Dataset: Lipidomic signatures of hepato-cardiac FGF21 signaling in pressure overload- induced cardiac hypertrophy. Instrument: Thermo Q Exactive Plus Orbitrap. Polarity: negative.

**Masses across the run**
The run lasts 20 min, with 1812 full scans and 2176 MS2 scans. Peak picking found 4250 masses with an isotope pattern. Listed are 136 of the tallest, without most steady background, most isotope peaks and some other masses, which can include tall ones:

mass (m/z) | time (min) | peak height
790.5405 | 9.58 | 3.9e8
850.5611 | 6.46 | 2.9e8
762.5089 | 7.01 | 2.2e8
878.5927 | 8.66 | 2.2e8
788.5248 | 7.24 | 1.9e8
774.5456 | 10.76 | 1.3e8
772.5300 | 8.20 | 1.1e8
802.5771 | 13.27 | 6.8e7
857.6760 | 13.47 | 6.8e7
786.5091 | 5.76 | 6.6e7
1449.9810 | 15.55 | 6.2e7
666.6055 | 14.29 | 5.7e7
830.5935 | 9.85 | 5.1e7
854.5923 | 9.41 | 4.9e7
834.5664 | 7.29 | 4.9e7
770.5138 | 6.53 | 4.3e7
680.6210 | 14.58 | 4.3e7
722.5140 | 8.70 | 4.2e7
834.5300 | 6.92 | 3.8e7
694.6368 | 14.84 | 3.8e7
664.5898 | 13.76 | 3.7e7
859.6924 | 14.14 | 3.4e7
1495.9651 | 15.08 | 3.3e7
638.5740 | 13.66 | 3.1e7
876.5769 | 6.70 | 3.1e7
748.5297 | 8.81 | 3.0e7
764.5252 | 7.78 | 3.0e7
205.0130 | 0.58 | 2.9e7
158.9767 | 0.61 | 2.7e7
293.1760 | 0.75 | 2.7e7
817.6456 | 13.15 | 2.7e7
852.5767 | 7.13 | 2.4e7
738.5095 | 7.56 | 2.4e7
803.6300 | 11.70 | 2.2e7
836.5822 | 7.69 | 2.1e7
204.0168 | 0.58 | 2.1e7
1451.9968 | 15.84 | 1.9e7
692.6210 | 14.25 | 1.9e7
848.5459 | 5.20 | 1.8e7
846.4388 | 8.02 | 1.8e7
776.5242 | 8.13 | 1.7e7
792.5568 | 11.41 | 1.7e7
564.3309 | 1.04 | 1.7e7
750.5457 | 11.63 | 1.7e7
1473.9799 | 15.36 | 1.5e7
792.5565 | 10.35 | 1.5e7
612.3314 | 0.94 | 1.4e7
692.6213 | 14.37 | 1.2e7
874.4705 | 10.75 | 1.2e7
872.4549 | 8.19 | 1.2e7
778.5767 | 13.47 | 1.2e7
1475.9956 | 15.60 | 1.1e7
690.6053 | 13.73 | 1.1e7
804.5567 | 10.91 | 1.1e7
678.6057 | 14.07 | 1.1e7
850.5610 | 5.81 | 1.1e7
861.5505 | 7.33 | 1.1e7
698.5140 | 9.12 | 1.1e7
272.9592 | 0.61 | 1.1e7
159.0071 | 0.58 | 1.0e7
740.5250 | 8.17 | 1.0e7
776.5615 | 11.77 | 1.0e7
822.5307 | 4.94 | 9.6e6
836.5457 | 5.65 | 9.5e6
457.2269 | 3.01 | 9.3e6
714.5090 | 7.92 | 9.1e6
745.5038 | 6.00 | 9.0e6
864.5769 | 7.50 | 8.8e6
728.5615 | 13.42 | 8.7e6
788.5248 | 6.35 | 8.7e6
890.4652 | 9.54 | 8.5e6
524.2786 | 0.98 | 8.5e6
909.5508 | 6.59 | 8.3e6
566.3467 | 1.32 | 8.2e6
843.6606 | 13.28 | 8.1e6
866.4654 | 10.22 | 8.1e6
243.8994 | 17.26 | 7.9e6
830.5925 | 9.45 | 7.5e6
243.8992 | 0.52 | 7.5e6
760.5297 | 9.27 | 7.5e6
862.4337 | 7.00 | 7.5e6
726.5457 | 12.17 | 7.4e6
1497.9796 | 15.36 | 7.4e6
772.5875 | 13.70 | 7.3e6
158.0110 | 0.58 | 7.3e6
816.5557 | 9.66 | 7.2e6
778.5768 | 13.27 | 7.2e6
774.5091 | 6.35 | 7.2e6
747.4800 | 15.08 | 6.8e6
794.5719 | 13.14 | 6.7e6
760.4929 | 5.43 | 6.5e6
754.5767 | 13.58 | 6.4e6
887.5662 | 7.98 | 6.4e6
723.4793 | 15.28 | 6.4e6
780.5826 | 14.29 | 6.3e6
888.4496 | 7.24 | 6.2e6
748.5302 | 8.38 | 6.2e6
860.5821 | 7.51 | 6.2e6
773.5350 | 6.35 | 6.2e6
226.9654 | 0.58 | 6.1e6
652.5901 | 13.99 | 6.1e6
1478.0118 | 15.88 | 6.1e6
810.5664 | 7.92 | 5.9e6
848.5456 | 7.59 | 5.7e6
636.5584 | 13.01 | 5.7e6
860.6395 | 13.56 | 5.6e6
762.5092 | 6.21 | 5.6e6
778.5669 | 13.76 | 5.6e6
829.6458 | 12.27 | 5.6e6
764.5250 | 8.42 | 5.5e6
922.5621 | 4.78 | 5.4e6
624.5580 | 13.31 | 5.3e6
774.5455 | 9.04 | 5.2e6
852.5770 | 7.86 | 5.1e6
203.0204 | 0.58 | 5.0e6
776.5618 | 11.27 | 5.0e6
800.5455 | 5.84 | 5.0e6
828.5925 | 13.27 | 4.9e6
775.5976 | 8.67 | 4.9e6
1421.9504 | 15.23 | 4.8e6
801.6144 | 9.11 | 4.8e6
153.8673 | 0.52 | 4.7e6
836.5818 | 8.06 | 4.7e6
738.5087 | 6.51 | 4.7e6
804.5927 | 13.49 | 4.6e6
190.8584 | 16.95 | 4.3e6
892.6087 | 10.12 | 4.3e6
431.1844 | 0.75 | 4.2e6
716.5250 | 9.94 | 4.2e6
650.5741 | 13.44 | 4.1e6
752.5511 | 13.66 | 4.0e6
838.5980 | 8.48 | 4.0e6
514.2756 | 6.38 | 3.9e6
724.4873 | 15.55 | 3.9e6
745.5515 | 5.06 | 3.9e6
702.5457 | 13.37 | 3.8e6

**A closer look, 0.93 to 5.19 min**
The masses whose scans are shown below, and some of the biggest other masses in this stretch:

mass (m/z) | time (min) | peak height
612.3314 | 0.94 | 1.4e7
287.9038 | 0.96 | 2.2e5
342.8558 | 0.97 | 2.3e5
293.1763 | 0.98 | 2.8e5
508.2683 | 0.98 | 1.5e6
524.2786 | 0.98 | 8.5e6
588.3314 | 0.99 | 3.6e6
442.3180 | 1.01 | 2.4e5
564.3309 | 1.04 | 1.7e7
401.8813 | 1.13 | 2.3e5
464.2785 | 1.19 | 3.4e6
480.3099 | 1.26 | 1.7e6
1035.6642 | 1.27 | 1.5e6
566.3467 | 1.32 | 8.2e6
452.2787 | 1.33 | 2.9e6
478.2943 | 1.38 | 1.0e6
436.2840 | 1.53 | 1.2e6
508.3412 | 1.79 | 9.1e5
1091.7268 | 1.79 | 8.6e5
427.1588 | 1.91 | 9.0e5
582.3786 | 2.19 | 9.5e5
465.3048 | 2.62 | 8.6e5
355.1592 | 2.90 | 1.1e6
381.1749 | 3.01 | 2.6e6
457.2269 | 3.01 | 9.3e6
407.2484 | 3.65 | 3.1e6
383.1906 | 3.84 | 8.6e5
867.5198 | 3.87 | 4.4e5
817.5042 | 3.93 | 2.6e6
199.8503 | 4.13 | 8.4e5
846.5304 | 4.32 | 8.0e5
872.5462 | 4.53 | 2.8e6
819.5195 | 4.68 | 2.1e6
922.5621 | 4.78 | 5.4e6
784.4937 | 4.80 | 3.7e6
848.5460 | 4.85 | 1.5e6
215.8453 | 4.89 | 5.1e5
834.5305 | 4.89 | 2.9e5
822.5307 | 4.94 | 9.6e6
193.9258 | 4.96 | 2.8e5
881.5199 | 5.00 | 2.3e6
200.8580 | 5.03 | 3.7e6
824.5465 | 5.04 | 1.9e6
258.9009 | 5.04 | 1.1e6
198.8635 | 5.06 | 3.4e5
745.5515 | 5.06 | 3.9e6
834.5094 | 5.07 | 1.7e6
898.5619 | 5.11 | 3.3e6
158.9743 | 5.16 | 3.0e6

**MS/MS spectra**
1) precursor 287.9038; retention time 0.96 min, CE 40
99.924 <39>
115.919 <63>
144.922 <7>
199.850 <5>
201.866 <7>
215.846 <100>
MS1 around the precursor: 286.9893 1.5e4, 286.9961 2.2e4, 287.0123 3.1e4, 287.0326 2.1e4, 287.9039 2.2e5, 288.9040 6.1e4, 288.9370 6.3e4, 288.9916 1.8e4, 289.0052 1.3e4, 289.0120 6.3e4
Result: Likely inorganic or metal-containing ion.

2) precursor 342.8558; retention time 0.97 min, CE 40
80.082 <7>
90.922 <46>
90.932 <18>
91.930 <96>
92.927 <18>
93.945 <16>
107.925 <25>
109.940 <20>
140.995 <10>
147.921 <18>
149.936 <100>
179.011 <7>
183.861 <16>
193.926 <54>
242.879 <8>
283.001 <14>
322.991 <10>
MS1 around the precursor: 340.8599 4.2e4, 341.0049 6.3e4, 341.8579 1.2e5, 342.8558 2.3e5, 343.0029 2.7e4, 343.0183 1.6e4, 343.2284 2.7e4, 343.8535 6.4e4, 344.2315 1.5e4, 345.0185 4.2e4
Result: Likely inorganic or metal-containing ion.

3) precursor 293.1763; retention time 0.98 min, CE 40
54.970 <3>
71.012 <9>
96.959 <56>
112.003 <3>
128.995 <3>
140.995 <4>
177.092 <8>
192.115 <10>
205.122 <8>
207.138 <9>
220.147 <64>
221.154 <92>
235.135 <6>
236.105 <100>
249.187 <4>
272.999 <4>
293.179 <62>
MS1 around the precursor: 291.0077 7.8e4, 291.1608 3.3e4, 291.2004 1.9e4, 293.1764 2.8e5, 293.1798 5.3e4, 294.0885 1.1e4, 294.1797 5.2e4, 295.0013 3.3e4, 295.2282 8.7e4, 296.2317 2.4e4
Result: Tentative formulas, best first: C17H25O4- 0.93.

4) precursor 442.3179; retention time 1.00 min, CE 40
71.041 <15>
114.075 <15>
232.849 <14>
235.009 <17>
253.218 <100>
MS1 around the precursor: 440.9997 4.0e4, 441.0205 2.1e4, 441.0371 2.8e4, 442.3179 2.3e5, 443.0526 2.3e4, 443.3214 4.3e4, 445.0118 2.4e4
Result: Tentative composition C24H44NO6-. Likely class: Fatty Acyls.

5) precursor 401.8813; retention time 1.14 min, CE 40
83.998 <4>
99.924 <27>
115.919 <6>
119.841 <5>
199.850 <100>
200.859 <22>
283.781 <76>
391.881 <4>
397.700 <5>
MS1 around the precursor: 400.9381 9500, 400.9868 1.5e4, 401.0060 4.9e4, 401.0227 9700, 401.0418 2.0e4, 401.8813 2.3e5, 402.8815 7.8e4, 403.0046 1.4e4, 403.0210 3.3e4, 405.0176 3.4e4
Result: Likely inorganic or metal-containing ion.

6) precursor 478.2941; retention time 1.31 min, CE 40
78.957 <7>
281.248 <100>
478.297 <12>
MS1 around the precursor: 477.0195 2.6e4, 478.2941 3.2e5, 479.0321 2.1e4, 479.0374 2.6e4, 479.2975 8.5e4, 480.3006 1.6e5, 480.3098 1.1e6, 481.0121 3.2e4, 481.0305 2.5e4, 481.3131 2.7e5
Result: Likely the lipid LPE 18:1 (C23H46NO7P, [M-H]-).

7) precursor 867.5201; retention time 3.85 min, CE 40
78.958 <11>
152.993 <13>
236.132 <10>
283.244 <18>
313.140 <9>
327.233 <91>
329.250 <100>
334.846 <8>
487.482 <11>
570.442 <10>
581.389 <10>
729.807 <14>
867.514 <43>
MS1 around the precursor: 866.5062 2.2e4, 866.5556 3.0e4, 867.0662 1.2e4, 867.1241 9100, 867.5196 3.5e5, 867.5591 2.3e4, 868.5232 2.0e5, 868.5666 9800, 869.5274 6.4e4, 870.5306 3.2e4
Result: Assigned product ions: 327.233 C22H31O2-, 283.244 C21H31-. The ion is C50H76O10P-.

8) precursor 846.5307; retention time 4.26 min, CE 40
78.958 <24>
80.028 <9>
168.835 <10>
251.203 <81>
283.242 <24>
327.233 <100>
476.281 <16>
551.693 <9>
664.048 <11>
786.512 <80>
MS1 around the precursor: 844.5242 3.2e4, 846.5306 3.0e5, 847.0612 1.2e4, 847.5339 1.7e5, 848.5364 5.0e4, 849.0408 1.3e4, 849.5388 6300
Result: Ion C47H77NO10P-, likely [M+HCOO]- of C46H76NO8P; structure open.

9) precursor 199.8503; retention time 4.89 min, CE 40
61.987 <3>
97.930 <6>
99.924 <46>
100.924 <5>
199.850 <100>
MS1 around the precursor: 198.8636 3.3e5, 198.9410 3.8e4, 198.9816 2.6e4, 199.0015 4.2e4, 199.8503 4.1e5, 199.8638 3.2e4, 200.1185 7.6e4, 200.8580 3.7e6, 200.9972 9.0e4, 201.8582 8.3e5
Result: Likely inorganic or metal-containing ion.

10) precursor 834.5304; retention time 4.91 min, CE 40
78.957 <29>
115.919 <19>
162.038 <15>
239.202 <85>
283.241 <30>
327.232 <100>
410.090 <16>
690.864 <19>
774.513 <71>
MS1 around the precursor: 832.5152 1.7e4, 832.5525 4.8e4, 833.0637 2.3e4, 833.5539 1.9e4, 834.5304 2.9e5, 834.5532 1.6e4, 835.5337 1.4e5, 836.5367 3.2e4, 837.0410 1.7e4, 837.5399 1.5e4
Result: The ion is C46H77NO10P-.

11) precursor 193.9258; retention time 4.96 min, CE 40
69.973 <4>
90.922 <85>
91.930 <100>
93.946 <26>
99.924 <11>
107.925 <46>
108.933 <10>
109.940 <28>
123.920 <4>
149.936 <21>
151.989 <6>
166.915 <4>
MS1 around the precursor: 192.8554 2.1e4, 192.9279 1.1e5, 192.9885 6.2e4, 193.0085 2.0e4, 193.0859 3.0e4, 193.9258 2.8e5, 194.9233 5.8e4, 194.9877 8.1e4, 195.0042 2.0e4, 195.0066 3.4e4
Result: Likely inorganic or metal-containing ion.

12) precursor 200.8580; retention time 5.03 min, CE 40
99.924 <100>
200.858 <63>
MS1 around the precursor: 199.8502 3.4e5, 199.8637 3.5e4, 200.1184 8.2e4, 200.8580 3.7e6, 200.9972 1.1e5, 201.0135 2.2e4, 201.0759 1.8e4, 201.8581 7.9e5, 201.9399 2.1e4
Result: Likely inorganic or metal-containing ion.

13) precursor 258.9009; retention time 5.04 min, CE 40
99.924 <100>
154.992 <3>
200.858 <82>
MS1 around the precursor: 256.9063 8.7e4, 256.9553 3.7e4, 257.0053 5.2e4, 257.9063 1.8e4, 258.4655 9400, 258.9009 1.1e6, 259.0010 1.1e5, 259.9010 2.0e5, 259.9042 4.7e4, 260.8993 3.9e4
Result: Likely inorganic or metal-containing ion.

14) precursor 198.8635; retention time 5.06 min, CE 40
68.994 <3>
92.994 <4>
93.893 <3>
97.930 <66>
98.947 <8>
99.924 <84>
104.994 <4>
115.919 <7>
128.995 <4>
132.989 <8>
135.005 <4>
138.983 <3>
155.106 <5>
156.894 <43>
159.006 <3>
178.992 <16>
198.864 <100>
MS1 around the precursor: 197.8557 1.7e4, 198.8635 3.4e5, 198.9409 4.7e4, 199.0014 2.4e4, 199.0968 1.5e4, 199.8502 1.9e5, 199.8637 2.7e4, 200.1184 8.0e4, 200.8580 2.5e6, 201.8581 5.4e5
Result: Likely inorganic or metal-containing ion.

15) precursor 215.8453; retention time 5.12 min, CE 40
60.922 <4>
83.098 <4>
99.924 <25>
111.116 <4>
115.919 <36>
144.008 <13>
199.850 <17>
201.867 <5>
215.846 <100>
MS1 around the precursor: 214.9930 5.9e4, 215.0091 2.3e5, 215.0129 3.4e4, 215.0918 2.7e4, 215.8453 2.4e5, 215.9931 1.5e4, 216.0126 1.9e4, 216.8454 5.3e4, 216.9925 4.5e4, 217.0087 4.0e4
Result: Likely inorganic or metal-containing ion.

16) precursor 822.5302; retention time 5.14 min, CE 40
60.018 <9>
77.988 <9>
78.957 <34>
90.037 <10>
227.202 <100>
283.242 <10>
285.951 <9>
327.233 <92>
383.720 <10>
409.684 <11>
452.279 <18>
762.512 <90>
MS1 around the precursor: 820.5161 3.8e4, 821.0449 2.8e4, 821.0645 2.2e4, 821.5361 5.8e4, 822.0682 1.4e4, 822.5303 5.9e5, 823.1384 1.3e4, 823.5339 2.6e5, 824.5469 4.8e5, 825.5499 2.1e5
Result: Assigned product ions: 327.233 C22H31O2-, 227.202 C14H27O2-. A weak lead: PC 36:6, C44H76NO8P, [M+HCOO]-.

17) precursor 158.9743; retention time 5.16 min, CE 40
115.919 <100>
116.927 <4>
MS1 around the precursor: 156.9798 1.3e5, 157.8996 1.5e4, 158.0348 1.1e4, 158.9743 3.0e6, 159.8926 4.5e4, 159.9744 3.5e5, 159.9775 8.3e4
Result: Likely inorganic or metal-containing ion.

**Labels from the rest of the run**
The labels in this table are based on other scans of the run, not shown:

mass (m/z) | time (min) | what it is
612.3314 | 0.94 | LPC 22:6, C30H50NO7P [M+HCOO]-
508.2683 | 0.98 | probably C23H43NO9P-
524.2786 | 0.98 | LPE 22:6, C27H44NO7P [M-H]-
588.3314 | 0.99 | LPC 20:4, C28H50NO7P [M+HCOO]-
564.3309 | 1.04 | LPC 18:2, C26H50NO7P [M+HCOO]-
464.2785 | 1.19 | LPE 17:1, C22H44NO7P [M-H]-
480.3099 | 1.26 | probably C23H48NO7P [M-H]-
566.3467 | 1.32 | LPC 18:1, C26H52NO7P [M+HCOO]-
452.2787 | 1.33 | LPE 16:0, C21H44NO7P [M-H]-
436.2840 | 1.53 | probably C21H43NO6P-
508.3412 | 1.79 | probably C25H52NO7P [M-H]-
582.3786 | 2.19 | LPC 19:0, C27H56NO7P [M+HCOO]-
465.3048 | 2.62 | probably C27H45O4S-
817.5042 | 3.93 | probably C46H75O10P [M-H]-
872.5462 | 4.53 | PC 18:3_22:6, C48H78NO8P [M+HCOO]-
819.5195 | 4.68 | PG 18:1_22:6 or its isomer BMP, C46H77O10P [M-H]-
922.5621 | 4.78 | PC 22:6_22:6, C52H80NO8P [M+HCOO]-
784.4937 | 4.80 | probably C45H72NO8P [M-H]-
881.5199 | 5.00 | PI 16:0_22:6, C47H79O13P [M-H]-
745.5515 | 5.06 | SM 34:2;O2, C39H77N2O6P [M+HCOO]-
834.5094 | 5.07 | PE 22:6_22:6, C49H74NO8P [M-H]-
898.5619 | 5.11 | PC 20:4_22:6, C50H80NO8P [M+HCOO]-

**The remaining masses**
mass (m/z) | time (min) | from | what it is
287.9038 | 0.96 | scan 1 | probably an inorganic or metal-containing ion
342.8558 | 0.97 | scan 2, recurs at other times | probably an inorganic or metal-containing ion (perhaps background, or a peak's tail)
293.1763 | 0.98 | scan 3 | unknown
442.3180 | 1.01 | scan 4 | tentatively C24H44NO6-
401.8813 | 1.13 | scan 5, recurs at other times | probably an inorganic or metal-containing ion (perhaps background, or a peak's tail)
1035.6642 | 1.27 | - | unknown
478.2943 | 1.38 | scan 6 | likely LPE 18:1, C23H46NO7P [M-H]-
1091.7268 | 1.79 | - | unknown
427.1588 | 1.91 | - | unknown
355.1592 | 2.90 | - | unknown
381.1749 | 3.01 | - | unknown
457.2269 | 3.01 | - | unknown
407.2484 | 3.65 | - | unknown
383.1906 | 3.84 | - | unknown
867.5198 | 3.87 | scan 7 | probably C50H76O10P-
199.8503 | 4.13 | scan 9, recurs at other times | probably an inorganic or metal-containing ion (perhaps background, or a peak's tail)
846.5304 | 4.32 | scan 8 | probably C46H76NO8P [M+HCOO]-
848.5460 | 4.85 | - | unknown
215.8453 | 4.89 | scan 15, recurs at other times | probably an inorganic or metal-containing ion (perhaps background, or a peak's tail)
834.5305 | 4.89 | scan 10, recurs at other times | probably C46H77NO10P- (perhaps background, or a peak's tail)
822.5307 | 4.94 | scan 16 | tentatively PC 36:6, C44H76NO8P [M+HCOO]-
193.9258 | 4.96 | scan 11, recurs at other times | probably an inorganic or metal-containing ion (perhaps background, or a peak's tail)
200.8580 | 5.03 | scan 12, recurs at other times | probably an inorganic or metal-containing ion (perhaps background, or a peak's tail)
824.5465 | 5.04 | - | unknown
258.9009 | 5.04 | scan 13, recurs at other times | probably an inorganic or metal-containing ion (perhaps background, or a peak's tail)
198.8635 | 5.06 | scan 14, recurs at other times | probably an inorganic or metal-containing ion (perhaps background, or a peak's tail)
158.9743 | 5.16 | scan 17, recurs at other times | probably an inorganic or metal-containing ion (perhaps background, or a peak's tail)